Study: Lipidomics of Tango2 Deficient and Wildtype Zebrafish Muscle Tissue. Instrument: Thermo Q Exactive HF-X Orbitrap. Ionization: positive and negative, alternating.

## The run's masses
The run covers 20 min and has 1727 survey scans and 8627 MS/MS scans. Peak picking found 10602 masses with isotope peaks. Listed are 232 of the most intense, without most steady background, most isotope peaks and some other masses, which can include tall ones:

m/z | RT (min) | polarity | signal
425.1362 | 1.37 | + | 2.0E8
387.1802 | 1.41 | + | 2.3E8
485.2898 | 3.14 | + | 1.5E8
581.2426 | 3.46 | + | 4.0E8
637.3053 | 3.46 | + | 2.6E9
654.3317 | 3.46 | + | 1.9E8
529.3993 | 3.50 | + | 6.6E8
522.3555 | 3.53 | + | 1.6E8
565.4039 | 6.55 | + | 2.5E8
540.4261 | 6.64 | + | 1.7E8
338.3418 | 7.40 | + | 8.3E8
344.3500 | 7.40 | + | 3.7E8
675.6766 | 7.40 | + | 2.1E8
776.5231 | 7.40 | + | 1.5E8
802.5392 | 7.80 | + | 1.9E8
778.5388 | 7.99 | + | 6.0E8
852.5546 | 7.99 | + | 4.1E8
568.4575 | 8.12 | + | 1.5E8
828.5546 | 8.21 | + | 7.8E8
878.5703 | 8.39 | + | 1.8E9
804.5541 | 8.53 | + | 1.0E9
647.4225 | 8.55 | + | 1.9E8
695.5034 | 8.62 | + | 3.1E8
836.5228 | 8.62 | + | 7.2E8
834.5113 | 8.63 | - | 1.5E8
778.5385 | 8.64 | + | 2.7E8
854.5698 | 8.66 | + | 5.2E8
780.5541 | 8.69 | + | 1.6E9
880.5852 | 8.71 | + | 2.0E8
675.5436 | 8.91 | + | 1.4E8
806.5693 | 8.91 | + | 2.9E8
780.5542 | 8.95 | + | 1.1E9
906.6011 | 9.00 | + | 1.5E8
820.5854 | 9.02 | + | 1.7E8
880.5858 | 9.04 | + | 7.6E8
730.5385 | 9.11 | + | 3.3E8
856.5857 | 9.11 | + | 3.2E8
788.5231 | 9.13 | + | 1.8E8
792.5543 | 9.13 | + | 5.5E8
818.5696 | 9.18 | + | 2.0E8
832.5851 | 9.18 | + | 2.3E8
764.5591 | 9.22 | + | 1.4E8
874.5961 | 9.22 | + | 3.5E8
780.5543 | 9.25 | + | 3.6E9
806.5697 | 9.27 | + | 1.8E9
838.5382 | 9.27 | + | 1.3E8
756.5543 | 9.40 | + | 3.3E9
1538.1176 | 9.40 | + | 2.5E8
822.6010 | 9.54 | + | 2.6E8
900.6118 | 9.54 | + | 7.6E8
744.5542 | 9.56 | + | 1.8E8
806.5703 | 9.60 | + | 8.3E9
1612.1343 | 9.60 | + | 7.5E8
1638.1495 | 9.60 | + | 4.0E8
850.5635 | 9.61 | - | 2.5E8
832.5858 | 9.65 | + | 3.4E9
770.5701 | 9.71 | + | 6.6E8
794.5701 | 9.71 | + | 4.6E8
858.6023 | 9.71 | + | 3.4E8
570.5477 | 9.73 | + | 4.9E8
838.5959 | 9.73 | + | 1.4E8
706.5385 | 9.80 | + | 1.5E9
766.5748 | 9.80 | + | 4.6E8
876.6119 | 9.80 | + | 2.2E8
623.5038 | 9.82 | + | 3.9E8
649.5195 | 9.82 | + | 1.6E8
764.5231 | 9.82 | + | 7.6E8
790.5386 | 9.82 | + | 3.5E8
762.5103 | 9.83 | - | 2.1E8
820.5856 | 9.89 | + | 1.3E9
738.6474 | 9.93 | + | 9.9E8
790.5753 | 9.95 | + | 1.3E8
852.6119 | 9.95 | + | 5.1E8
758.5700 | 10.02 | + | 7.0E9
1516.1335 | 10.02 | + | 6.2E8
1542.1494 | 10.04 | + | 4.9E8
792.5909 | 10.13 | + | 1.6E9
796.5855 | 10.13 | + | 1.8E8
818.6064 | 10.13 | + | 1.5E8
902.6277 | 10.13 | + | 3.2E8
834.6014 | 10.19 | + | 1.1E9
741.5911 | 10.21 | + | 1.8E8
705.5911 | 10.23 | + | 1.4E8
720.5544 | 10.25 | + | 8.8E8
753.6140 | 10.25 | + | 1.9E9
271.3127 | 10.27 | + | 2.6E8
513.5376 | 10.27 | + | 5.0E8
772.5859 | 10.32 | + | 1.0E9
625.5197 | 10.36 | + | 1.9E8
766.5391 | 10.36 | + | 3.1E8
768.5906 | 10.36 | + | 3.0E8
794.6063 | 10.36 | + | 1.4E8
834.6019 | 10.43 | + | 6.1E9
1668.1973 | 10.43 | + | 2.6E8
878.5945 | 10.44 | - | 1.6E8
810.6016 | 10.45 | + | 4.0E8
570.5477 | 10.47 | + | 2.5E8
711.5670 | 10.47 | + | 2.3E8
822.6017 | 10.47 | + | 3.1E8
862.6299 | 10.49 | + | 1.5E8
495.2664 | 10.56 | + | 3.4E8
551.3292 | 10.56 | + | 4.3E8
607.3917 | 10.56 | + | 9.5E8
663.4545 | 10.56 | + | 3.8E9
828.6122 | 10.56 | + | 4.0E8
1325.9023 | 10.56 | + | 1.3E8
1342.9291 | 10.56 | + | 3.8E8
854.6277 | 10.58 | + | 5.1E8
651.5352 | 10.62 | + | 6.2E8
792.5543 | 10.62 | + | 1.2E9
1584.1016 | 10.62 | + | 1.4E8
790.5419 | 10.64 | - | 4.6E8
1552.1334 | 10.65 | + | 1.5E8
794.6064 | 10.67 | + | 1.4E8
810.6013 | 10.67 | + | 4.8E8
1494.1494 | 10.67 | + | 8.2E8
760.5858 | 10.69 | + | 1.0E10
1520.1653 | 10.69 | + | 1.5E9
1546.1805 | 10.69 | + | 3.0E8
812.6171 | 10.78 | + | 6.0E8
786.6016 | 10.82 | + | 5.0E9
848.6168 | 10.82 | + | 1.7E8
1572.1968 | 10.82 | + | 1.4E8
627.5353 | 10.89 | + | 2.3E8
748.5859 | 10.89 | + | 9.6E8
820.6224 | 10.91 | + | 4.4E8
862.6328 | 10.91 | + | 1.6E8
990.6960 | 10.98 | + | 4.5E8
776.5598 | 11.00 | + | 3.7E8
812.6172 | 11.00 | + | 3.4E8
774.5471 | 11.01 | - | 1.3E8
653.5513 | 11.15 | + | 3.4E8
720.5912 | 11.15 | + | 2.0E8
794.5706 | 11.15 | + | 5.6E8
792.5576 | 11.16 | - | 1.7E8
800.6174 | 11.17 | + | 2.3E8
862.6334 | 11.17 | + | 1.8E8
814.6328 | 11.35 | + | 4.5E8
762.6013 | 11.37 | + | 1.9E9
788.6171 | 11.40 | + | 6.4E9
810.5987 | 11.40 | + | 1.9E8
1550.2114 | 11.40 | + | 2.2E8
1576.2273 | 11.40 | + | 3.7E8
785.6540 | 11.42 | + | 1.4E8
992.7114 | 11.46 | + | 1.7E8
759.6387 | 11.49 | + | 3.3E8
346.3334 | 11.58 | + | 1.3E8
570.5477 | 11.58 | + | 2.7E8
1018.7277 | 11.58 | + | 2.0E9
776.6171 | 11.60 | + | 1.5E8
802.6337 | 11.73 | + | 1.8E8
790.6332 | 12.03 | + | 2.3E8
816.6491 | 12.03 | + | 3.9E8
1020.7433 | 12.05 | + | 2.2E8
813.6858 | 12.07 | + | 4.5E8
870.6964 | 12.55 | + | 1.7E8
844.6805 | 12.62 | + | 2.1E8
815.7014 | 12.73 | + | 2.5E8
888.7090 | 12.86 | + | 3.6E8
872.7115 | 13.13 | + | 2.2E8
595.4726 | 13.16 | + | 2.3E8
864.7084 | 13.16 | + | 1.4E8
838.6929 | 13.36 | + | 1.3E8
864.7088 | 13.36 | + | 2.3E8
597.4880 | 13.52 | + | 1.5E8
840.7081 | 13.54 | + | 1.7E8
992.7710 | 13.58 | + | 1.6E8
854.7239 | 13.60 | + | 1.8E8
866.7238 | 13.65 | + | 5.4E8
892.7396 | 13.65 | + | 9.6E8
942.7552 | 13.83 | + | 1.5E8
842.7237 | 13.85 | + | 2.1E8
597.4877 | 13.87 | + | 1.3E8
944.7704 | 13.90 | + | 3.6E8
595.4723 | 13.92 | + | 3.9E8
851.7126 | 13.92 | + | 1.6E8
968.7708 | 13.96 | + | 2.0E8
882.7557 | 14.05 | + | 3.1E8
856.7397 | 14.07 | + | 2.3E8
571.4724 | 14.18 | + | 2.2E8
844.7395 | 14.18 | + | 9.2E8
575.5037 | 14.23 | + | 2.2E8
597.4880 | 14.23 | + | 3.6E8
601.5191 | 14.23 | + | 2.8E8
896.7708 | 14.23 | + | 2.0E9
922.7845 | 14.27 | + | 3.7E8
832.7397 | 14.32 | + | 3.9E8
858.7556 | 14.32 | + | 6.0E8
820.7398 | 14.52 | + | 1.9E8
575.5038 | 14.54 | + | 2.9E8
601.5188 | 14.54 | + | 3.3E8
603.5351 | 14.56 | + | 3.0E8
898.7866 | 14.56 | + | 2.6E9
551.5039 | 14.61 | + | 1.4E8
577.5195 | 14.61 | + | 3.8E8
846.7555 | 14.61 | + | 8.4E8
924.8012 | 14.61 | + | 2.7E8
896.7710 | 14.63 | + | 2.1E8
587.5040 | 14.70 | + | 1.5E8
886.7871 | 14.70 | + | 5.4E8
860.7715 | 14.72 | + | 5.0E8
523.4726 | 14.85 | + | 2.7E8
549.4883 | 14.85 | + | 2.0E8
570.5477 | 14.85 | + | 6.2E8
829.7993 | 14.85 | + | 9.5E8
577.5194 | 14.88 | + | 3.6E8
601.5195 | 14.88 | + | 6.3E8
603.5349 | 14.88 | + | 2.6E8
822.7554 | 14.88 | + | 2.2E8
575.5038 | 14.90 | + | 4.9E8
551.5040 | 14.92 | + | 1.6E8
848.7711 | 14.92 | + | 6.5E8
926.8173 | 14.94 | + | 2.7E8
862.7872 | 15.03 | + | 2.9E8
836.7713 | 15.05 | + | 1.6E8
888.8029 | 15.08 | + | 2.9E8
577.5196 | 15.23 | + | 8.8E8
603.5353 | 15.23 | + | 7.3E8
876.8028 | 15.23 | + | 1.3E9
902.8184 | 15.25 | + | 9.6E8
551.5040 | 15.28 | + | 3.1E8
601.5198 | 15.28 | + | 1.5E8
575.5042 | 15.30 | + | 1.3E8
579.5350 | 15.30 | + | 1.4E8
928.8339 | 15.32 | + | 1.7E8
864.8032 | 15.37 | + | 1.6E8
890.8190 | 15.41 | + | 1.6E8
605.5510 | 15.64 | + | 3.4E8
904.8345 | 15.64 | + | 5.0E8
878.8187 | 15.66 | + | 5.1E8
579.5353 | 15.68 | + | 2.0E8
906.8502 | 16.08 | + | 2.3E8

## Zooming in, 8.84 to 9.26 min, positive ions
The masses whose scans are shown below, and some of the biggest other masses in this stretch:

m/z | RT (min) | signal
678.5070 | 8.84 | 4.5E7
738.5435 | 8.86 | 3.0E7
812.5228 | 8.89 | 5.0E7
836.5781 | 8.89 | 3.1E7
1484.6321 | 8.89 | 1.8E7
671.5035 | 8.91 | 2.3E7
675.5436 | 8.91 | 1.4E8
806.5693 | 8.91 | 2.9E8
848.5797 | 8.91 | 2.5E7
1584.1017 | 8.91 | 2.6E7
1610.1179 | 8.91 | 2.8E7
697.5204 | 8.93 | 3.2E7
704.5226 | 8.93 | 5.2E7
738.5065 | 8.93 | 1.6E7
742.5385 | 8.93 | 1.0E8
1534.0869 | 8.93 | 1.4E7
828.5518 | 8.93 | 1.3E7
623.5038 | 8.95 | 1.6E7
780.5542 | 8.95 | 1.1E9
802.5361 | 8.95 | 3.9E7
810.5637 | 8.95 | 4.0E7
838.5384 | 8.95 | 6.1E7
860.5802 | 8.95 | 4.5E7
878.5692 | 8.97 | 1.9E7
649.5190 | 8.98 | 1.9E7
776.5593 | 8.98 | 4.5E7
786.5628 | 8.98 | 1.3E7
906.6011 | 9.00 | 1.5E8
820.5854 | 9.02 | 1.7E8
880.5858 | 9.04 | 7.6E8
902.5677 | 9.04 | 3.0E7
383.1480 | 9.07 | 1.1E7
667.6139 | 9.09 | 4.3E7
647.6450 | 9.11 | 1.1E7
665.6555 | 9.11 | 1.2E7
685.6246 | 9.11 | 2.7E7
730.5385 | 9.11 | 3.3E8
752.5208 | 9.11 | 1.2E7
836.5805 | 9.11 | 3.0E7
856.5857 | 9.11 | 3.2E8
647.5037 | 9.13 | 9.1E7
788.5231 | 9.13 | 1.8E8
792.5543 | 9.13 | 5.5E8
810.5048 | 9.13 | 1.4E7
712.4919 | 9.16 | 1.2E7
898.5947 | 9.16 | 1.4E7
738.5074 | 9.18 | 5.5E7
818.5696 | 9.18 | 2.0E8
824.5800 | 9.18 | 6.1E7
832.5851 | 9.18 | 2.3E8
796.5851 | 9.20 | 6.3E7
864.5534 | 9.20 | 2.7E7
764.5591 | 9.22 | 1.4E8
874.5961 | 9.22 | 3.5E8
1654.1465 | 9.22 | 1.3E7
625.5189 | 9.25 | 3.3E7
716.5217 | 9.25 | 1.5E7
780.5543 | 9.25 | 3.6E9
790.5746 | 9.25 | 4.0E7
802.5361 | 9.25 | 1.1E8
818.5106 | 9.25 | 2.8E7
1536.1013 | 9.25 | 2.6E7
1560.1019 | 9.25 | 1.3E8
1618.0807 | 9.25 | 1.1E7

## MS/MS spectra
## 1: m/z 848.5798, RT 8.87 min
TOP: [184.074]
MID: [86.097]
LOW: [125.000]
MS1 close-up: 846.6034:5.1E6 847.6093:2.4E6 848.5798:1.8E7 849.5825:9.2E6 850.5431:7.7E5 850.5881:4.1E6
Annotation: Ion C48H83NO9P+, likely [M+H]+ of C48H82NO9P; structure open. Class: Glycerophospholipids.
Peaks: m/z 86.097 C5H12N+; m/z 184.074 C5H15NO4P+

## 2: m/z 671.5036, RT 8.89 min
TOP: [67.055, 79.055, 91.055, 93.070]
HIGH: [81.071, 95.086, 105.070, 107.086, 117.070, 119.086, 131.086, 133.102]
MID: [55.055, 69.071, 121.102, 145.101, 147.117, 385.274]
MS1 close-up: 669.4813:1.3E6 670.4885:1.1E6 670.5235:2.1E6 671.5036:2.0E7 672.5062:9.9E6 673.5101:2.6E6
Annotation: Composition C43H68NaO4+; not identified further. This ion alone may not settle the call.
Peaks: m/z 55.055 C4H7+; m/z 67.055 C5H7+; m/z 69.071 C5H9+; m/z 79.055 C6H7+; m/z 81.071 C6H9+; m/z 91.055 C7H7+; m/z 93.070 C7H9+; m/z 95.086 C7H11+; m/z 105.070 C8H9+; m/z 107.086 C8H11+; m/z 117.070 C9H9+; m/z 119.086 C9H11+; m/z 121.102 C9H13+; m/z 131.086 C10H11+; m/z 133.102 C10H13+; m/z 145.101 C11H13+; m/z 147.117 C11H15+

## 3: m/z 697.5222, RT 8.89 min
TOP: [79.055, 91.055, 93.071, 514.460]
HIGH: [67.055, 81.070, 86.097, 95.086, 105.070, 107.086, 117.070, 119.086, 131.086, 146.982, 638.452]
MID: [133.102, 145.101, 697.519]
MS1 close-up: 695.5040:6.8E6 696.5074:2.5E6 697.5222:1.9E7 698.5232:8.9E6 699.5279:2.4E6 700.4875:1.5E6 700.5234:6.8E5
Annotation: Neutral losses: C3H9N to 638.452. Small ions: 145.101 C11H13+, 133.102 C10H13+, 131.086 C10H11+, 119.086 C9H11+, 117.070 C9H9+, 107.086 C8H11+, 105.070 C8H9+, 95.086 C7H11+, 93.071 C7H9+, 91.055 C7H7+, 86.097 C5H12N+, 81.070 C6H9+, 79.055 C6H7+, 67.055 C5H7+. Commonly read as 91.055 (benzyl or tropylium), 86.097 (leucine or isoleucine immonium), though other structures fit. No confident formula. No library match.

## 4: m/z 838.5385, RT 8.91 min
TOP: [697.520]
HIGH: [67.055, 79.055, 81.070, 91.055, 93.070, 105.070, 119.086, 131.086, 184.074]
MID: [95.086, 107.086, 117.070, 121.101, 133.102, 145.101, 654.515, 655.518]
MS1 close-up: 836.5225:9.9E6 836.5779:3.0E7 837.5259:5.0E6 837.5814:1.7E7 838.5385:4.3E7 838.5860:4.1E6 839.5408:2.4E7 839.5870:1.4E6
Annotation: Composition C49H77NO8P+; not identified further. Class: Glycerophospholipids.
Peaks: m/z 67.055 C5H7+; m/z 79.055 C6H7+; m/z 81.070 C6H9+; m/z 91.055 C7H7+; m/z 93.070 C7H9+; m/z 95.086 C7H11+; m/z 105.070 C8H9+; m/z 107.086 C8H11+; m/z 117.070 C9H9+; m/z 119.086 C9H11+; m/z 121.101 C9H13+; m/z 131.086 C10H11+; m/z 133.102 C10H13+; m/z 145.101 C11H13+; m/z 184.074 C5H15NO4P+

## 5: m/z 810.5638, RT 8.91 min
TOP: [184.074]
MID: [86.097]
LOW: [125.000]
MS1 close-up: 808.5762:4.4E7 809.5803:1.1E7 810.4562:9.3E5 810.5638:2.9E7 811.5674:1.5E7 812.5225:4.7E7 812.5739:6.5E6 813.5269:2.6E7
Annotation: Ion formula probably C45H81NO9P+.
Peaks: m/z 86.097 C5H12N+; m/z 184.074 C5H15NO4P+

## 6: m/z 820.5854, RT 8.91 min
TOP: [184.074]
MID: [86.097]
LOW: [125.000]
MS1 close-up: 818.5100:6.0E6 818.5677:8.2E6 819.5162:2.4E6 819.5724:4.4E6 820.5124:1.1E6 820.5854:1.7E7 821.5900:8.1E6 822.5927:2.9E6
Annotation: Composition C47H83NO8P+; not identified further. Class: Glycerophospholipids.
Peaks: m/z 86.097 C5H12N+; m/z 184.074 C5H15NO4P+

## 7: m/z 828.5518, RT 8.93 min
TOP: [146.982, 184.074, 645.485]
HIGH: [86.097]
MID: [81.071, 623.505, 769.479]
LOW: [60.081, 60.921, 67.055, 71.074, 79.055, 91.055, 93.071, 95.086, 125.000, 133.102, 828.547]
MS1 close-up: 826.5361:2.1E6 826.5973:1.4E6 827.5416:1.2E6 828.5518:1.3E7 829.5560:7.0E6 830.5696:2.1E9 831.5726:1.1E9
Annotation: Ion formula probably C46H80NNaO8P+. Class: Glycerophospholipids.
Peaks: m/z 81.071 C6H9+; m/z 86.097 C5H12N+; m/z 95.086 C7H11+; m/z 146.982 C2H5NaO4P+; m/z 769.479 C43H71NaO8P+ loss of C3H9N; m/z 828.547 precursor

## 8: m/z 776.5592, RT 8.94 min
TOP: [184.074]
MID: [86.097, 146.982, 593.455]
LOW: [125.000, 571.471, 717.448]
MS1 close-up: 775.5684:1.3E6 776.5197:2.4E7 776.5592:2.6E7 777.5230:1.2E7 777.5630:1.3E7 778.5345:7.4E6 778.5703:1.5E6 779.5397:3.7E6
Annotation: Ion C45H79NO7P+, likely [M+H]+ of C45H78NO7P; structure open. Class: Glycerophospholipids.
Peaks: m/z 86.097 C5H12N+; m/z 184.074 C5H15NO4P+; m/z 593.455 C32H66O7P+

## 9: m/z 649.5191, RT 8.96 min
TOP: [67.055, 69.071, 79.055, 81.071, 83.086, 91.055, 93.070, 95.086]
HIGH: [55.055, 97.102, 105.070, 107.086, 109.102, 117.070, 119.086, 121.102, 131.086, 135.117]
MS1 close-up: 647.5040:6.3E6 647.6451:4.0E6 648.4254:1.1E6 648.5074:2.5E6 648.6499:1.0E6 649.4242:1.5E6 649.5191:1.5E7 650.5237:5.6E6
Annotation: Small ions: 135.117 C10H15+, 131.086 C10H11+, 121.102 C9H13+, 119.086 C9H11+, 117.070 C9H9+, 109.102 C8H13+, 107.086 C8H11+, 105.070 C8H9+, 97.102 C7H13+, 95.086 C7H11+, 93.070 C7H9+, 91.055 C7H7+, 83.086 C6H11+, 81.071 C6H9+, 79.055 C6H7+, 69.071 C5H9+, 67.055 C5H7+, 55.055 C4H7+. Commonly read as 91.055 (benzyl or tropylium), though other structures fit. No confident formula. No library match.

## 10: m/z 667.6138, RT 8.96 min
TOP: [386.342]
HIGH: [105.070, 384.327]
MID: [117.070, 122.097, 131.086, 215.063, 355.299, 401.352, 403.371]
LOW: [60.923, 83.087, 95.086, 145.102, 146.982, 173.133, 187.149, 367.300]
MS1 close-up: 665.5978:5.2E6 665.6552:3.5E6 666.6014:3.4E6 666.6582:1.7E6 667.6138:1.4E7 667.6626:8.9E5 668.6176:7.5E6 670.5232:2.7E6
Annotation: Ion C44H79N2O2+, likely [M+H]+ of C44H78N2O2; structure open.
Candidates for C44H78N2O2 [M+H]+, with the chance of each: CCCCCCCCC=CCCCCCCCC(=O)NCc1cccc(CNC(=O)CCCCCCCCCCCCCCCCC)c1 (in silico) (11%); CCCCCCCCC=CCCCCCCCC(=O)NCc1ccc(CNC(=O)CCCCCCCCCCCCCCCCC)cc1 (in silico) (6%); something else (83%)
Peaks: m/z 105.070 C8H9+; m/z 117.070 C9H9+; m/z 122.097 C8H12N+; m/z 131.086 C10H11+; m/z 145.102 C11H13+; m/z 355.299 C25H39O+; m/z 384.327 C26H42NO+; m/z 386.342 C26H44NO+; m/z 403.371 C26H47N2O+

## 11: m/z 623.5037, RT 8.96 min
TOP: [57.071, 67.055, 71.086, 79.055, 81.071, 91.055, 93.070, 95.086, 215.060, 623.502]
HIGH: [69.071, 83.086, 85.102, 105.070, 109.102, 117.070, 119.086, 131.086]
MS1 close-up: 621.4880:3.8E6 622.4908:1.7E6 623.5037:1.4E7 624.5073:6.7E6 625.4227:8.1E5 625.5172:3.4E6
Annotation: Ion formula probably C41H67O4+.
Peaks: m/z 57.071 C4H9+; m/z 67.055 C5H7+; m/z 69.071 C5H9+; m/z 71.086 C5H11+; m/z 79.055 C6H7+; m/z 81.071 C6H9+; m/z 83.086 C6H11+; m/z 85.102 C6H13+; m/z 91.055 C7H7+; m/z 93.070 C7H9+; m/z 95.086 C7H11+; m/z 105.070 C8H9+; m/z 109.102 C8H13+; m/z 117.070 C9H9+; m/z 119.086 C9H11+; m/z 131.086 C10H11+; m/z 623.502 precursor

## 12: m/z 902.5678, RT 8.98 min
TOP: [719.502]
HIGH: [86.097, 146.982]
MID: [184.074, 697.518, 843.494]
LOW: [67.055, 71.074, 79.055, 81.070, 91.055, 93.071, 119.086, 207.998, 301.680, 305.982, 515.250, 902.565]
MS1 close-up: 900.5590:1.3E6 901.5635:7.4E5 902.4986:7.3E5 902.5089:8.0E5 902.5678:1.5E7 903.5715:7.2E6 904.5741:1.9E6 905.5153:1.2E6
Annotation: A weak lead: PC 44:11, C52H82NO8P, [M+Na]+.
Peaks: m/z 86.097 C5H12N+; m/z 91.055 C7H7+; m/z 146.982 C2H5NaO4P+; m/z 843.494 C49H73NaO8P+ loss of C3H9N; m/z 902.565 precursor

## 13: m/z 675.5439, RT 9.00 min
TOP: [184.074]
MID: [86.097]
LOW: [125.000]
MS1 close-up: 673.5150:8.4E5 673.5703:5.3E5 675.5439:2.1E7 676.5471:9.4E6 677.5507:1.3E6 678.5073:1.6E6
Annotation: sphingomyelin; SM 32:1;O2; C37H75N2O6P; [M+H]+.
Peaks: m/z 86.097 C5H12N+; m/z 184.074 C5H15NO4P+

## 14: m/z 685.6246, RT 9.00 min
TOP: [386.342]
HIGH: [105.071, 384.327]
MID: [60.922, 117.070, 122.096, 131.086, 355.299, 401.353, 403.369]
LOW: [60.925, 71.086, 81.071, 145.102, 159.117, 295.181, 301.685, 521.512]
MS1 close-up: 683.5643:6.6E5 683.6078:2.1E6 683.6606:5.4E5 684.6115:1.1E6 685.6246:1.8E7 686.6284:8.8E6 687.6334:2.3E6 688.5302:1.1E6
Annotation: Ion formula probably C44H81N2O3+.
Candidates for C44H80N2O3 [M+H]+, with the chance of each: CCCCCCCCCCCCCCCCCC(=O)NCc1cccc(CNC(=O)CCCCCCCCCCC(O)CCCCCC)c1 (15%); CCCCCCCCCCCCCCCCCC(=O)NCc1ccc(CNC(=O)CCCCCCCCCCC(O)CCCCCC)cc1 (in silico) (4%); something else (81%)
Peaks: m/z 105.071 C8H9+; m/z 117.070 C9H9+; m/z 122.096 C8H12N+; m/z 131.086 C10H11+; m/z 355.299 C20H39N2O3+; m/z 384.327 C26H42NO+; m/z 386.342 C26H44NO+; m/z 401.353 C26H45N2O+; m/z 403.369 C26H47N2O+

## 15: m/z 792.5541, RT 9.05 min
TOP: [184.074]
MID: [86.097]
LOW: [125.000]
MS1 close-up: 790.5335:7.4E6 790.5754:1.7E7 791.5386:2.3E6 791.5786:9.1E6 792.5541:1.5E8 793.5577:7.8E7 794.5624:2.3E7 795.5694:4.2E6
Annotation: Ion formula probably C45H79NO8P+.
Peaks: m/z 86.097 C5H12N+; m/z 184.074 C5H15NO4P+

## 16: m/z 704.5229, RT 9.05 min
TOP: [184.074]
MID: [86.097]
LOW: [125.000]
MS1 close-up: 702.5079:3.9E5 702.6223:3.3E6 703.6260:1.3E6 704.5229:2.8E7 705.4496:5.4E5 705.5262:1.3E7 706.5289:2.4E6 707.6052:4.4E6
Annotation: Ion C38H75NO8P+, likely [M+H]+ of C38H74NO8P; structure open. Class: Glycerophospholipids.
Peaks: m/z 86.097 C5H12N+; m/z 184.074 C5H15NO4P+

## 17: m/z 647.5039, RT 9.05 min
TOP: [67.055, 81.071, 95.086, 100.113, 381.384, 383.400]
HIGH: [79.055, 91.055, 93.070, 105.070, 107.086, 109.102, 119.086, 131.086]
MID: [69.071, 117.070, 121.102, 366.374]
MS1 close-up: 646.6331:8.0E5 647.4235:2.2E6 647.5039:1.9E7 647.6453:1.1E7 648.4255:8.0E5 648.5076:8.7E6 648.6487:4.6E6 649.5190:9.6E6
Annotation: Ion formula probably C43H67O4+. A better scan would help confirm this.
Peaks: m/z 67.055 C5H7+; m/z 69.071 C5H9+; m/z 79.055 C6H7+; m/z 81.071 C6H9+; m/z 91.055 C7H7+; m/z 93.070 C7H9+; m/z 95.086 C7H11+; m/z 105.070 C8H9+; m/z 107.086 C8H11+; m/z 109.102 C8H13+; m/z 117.070 C9H9+; m/z 119.086 C9H11+; m/z 121.102 C9H13+; m/z 131.086 C10H11+

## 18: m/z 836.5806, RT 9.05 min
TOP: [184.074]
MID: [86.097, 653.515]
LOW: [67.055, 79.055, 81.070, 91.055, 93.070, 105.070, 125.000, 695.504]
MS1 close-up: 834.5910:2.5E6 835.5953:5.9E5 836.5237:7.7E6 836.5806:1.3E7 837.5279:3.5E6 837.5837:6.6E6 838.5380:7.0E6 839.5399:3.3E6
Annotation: Ion formula probably C47H83NO9P+.
Peaks: m/z 86.097 C5H12N+; m/z 184.074 C5H15NO4P+; m/z 695.504 C40H72O7P+

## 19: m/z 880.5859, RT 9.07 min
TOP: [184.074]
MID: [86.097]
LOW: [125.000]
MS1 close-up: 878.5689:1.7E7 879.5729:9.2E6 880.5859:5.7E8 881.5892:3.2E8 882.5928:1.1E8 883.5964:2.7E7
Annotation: Elutes with scan 12, and together they fit one molecule, C52H82NO8P, as [M+Na]+ there and [M+H]+ here. That would make the ion C52H83NO8P+.
Peaks: m/z 86.097 C5H12N+; m/z 184.074 C5H15NO4P+

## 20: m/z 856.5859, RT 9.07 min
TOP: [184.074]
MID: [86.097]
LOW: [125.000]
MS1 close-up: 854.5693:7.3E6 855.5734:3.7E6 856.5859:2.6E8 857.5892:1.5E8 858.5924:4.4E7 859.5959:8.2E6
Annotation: [M+H]+ of PC 42:9, C50H82NO8P.
Peaks: m/z 86.097 C5H12N+; m/z 184.074 C5H15NO4P+

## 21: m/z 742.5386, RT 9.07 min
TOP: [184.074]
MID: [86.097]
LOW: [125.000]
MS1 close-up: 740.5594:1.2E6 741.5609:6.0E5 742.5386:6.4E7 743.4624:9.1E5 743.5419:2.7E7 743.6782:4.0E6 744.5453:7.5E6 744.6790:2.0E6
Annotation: Composition C41H77NO8P+; not identified further. Class: Glycerophospholipids.
Peaks: m/z 86.097 C5H12N+; m/z 184.074 C5H15NO4P+

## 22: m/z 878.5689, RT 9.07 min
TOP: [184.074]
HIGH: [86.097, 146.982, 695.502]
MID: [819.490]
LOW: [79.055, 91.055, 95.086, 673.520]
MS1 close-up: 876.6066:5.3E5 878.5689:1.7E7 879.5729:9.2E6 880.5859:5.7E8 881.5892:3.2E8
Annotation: Ion formula probably C50H82NNaO8P+.
Peaks: m/z 86.097 C5H12N+; m/z 146.982 C2H5NaO4P+

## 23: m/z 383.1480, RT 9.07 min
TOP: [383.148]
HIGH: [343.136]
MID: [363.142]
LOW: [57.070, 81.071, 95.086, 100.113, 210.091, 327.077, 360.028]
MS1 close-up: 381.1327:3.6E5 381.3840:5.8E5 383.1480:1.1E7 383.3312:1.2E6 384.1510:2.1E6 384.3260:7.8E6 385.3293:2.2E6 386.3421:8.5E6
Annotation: Neutral losses: HF to 363.142. Small ions: 100.113 C6H14N+. No confident formula. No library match.

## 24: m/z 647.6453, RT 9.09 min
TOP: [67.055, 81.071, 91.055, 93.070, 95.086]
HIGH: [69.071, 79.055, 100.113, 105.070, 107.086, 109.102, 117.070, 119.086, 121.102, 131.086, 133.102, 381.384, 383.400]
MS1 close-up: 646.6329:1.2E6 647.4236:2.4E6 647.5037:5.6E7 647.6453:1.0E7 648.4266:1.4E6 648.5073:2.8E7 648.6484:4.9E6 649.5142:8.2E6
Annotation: Ion C42H83N2O2+, likely [M+H]+ of C42H82N2O2; structure open. Class: Fatty Acyls. A better scan would help confirm this. The spectrum may be mixed.
Candidates for C42H82N2O2 [M+H]+, with the chance of each: CCCCCCCCC=CCCCCCCCC(=O)NCCCCC(C)NC(=O)CCCCCCCCCCCCCCCCC (17%); CCCCCCCCC=CCCCCCCCC(=O)NCCCCCCNC(=O)CCCCCCCCCCCCCCCCC (in silico) (11%); something else (72%)
Peaks: m/z 67.055 C5H7+; m/z 69.071 C5H9+; m/z 79.055 C6H7+; m/z 81.071 C6H9+; m/z 91.055 C7H7+; m/z 93.070 C7H9+; m/z 95.086 C7H11+; m/z 100.113 C6H14N+; m/z 105.070 C8H9+; m/z 107.086 C8H11+; m/z 109.102 C8H13+; m/z 117.070 C9H9+; m/z 119.086 C9H11+; m/z 121.102 C9H13+; m/z 131.086 C10H11+; m/z 133.102 C10H13+; m/z 381.384 C24H49N2O+; m/z 383.400 C24H51N2O+

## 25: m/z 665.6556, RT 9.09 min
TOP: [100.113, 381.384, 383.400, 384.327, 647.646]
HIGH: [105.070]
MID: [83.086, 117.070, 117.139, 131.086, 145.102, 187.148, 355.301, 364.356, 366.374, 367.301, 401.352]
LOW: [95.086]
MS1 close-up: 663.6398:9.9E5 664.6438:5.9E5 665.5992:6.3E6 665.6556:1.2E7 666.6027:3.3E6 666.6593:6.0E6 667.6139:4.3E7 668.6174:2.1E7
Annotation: Ion C42H85N2O3+, likely [M+H]+ of C42H84N2O3; structure open.
Candidates for C42H84N2O3 [M+H]+, with the chance of each: CCCCCCCCCCCCCCCCCC(=O)NCCCCCCNC(=O)CCCCCCCCCCC(O)CCCCCC (in silico) (11%); something else (89%)
Peaks: m/z 83.086 C6H11+; m/z 95.086 C7H11+; m/z 100.113 C6H14N+; m/z 105.070 C8H9+; m/z 117.070 C9H9+; m/z 117.139 C6H17N2+; m/z 131.086 C10H11+; m/z 145.102 C11H13+; m/z 355.301 C25H39O+; m/z 366.374 C24H48NO+; m/z 381.384 C24H49N2O+; m/z 383.400 C24H51N2O+; m/z 647.646 C42H83N2O2+ loss of H2O

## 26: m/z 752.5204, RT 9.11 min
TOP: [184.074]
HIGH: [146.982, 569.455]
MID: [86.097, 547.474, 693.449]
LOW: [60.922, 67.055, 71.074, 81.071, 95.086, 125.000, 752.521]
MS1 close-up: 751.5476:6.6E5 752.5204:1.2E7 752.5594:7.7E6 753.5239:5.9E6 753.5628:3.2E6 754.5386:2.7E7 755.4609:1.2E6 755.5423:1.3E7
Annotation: Ion formula probably C40H76NNaO8P+. Class: Glycerophospholipids.
Peaks: m/z 86.097 C5H12N+; m/z 146.982 C2H5NaO4P+; m/z 693.449 C37H67NaO8P+ loss of C3H9N; m/z 752.521 precursor

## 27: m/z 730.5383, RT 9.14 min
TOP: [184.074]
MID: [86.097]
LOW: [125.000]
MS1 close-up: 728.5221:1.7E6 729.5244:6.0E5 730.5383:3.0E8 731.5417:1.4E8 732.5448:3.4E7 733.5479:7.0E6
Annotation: Level 3: PC 32:2 | C40H76NO8P | [M+H]+.
Peaks: m/z 86.097 C5H12N+; m/z 184.074 C5H15NO4P+

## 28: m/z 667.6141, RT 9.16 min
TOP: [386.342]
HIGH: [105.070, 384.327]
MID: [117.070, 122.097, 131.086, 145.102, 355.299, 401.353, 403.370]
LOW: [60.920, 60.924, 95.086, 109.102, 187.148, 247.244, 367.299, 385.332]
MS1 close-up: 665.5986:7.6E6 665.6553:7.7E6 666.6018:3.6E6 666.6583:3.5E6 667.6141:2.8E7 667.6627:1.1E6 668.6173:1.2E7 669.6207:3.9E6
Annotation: Ion C44H79N2O2+, likely [M+H]+ of C44H78N2O2; structure open.
Candidates for C44H78N2O2 [M+H]+, with the chance of each: CCCCCCCCC=CCCCCCCCC(=O)NCc1cccc(CNC(=O)CCCCCCCCCCCCCCCCC)c1 (in silico) (11%); CCCCCCCCC=CCCCCCCCC(=O)NCc1ccc(CNC(=O)CCCCCCCCCCCCCCCCC)cc1 (in silico) (6%); something else (83%)
Peaks: m/z 105.070 C8H9+; m/z 117.070 C9H9+; m/z 122.097 C8H12N+; m/z 131.086 C10H11+; m/z 145.102 C11H13+; m/z 355.299 C25H39O+; m/z 384.327 C26H42NO+; m/z 386.342 C26H44NO+; m/z 401.353 C26H45N2O+; m/z 403.370 C26H47N2O+

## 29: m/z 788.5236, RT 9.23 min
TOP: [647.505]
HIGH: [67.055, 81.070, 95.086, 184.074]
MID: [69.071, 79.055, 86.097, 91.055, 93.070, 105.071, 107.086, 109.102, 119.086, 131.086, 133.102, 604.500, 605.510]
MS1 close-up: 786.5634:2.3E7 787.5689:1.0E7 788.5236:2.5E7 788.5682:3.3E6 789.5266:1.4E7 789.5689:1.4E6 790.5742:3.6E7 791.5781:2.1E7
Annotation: Composition C45H75NO8P+; not identified further. Class: Glycerophospholipids.
Peaks: m/z 67.055 C5H7+; m/z 69.071 C5H9+; m/z 79.055 C6H7+; m/z 81.070 C6H9+; m/z 86.097 C5H12N+; m/z 91.055 C7H7+; m/z 93.070 C7H9+; m/z 95.086 C7H11+; m/z 105.071 C8H9+; m/z 107.086 C8H11+; m/z 109.102 C8H13+; m/z 119.086 C9H11+; m/z 131.086 C10H11+; m/z 133.102 C10H13+; m/z 184.074 C5H15NO4P+; m/z 605.510 C38H70O3P+; m/z 647.505 C43H67O4+

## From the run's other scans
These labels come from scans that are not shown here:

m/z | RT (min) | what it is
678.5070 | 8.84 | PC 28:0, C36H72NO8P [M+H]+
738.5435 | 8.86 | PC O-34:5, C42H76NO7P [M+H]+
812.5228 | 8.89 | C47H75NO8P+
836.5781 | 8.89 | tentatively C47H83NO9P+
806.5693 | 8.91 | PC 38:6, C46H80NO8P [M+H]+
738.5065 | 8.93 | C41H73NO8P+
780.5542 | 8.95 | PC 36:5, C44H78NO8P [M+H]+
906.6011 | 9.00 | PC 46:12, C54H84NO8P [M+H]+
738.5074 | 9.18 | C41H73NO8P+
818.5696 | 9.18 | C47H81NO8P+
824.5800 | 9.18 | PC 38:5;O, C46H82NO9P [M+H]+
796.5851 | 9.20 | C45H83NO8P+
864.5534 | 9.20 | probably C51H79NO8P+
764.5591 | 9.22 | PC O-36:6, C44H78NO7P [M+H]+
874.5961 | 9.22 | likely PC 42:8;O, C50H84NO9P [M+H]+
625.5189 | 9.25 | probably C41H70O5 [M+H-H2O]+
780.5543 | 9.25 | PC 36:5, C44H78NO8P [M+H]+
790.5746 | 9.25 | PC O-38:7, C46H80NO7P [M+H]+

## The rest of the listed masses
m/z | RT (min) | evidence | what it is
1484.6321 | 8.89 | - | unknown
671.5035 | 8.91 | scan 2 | probably C43H68NaO4+
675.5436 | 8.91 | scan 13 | SM 32:1;O2, C37H75N2O6P [M+H]+
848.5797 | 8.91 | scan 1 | probably C48H82NO9P [M+H]+
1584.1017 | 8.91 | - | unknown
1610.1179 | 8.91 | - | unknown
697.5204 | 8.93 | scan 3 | unknown
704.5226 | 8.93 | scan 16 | probably C38H74NO8P [M+H]+
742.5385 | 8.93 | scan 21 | C41H77NO8P+
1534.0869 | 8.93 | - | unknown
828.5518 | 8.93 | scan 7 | tentatively C46H80NNaO8P+
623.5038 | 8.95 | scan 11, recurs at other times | tentatively C41H67O4+ (perhaps background, or a peak's tail)
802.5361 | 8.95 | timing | probably [M+Na]+ of the molecule that gives 780.5542 (PC 36:5)
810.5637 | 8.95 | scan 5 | tentatively C45H81NO9P+
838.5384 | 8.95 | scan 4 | C49H77NO8P+
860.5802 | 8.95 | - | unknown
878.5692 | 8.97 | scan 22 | tentatively C50H82NNaO8P+
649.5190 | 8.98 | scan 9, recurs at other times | unknown (perhaps background, or a peak's tail)
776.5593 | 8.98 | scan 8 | probably C45H78NO7P [M+H]+
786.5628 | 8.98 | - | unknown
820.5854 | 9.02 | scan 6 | C47H83NO8P+
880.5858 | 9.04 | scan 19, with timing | probably [M+H]+ of the molecule that gives 902.5677 (tentatively PC 44:11)
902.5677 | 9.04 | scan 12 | tentatively PC 44:11, C52H82NO8P [M+Na]+
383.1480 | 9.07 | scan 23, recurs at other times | unknown (perhaps background, or a peak's tail)
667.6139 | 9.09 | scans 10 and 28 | probably C44H78N2O2 [M+H]+
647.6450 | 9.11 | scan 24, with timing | probably [M+H-H2O]+ of the molecule that gives 665.6555 (C42H84N2O3)
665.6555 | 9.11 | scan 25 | probably C42H84N2O3 [M+H]+
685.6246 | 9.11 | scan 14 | tentatively C44H81N2O3+
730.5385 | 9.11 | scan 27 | PC 32:2, C40H76NO8P [M+H]+
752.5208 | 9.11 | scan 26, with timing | probably [M+Na]+ of the molecule that gives 730.5385 (PC 32:2)
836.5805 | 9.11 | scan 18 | tentatively C47H83NO9P+
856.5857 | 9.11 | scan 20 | PC 42:9, C50H82NO8P [M+H]+
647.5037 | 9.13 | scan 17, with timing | C43H67O4+, probably an in-source fragment of the molecule that gives 788.5231 (C45H75NO8P+)
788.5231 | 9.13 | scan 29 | C45H75NO8P+
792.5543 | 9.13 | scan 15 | tentatively C45H79NO8P+
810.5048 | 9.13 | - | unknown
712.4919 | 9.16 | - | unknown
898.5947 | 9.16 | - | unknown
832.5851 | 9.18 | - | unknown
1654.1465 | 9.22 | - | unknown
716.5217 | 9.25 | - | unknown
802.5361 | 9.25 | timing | probably [M+Na]+ of the molecule that gives 780.5543 (PC 36:5)
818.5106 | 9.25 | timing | probably [M+K]+ of the molecule that gives 780.5543 (PC 36:5)
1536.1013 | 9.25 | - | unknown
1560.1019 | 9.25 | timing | probably [2M+H]+ of the molecule that gives 780.5543 (PC 36:5)
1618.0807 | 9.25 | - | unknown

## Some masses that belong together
- At 8.95 min, 2 masses probably come from one molecule, PC 36:5 (C44H78NO8P): 780.5542 [M+H]+ and 802.5361 [M+Na]+.
- At 9.04 min, 2 masses probably come from one molecule, tentatively PC 44:11 (C52H82NO8P): 902.5677 [M+Na]+ and 880.5858 [M+H]+.
- At 9.11 min, 2 masses probably come from one molecule, PC 32:2 (C40H76NO8P): 730.5385 [M+H]+ and 752.5208 [M+Na]+.
- At 9.11 min, 2 masses probably come from one molecule, C42H84N2O3: 665.6555 [M+H]+ and 647.6450 [M+H-H2O]+.
- At 9.25 min, 4 masses probably come from one molecule, PC 36:5 (C44H78NO8P): 780.5543 [M+H]+, 802.5361 [M+Na]+, 818.5106 [M+K]+ and 1560.1019 [2M+H]+.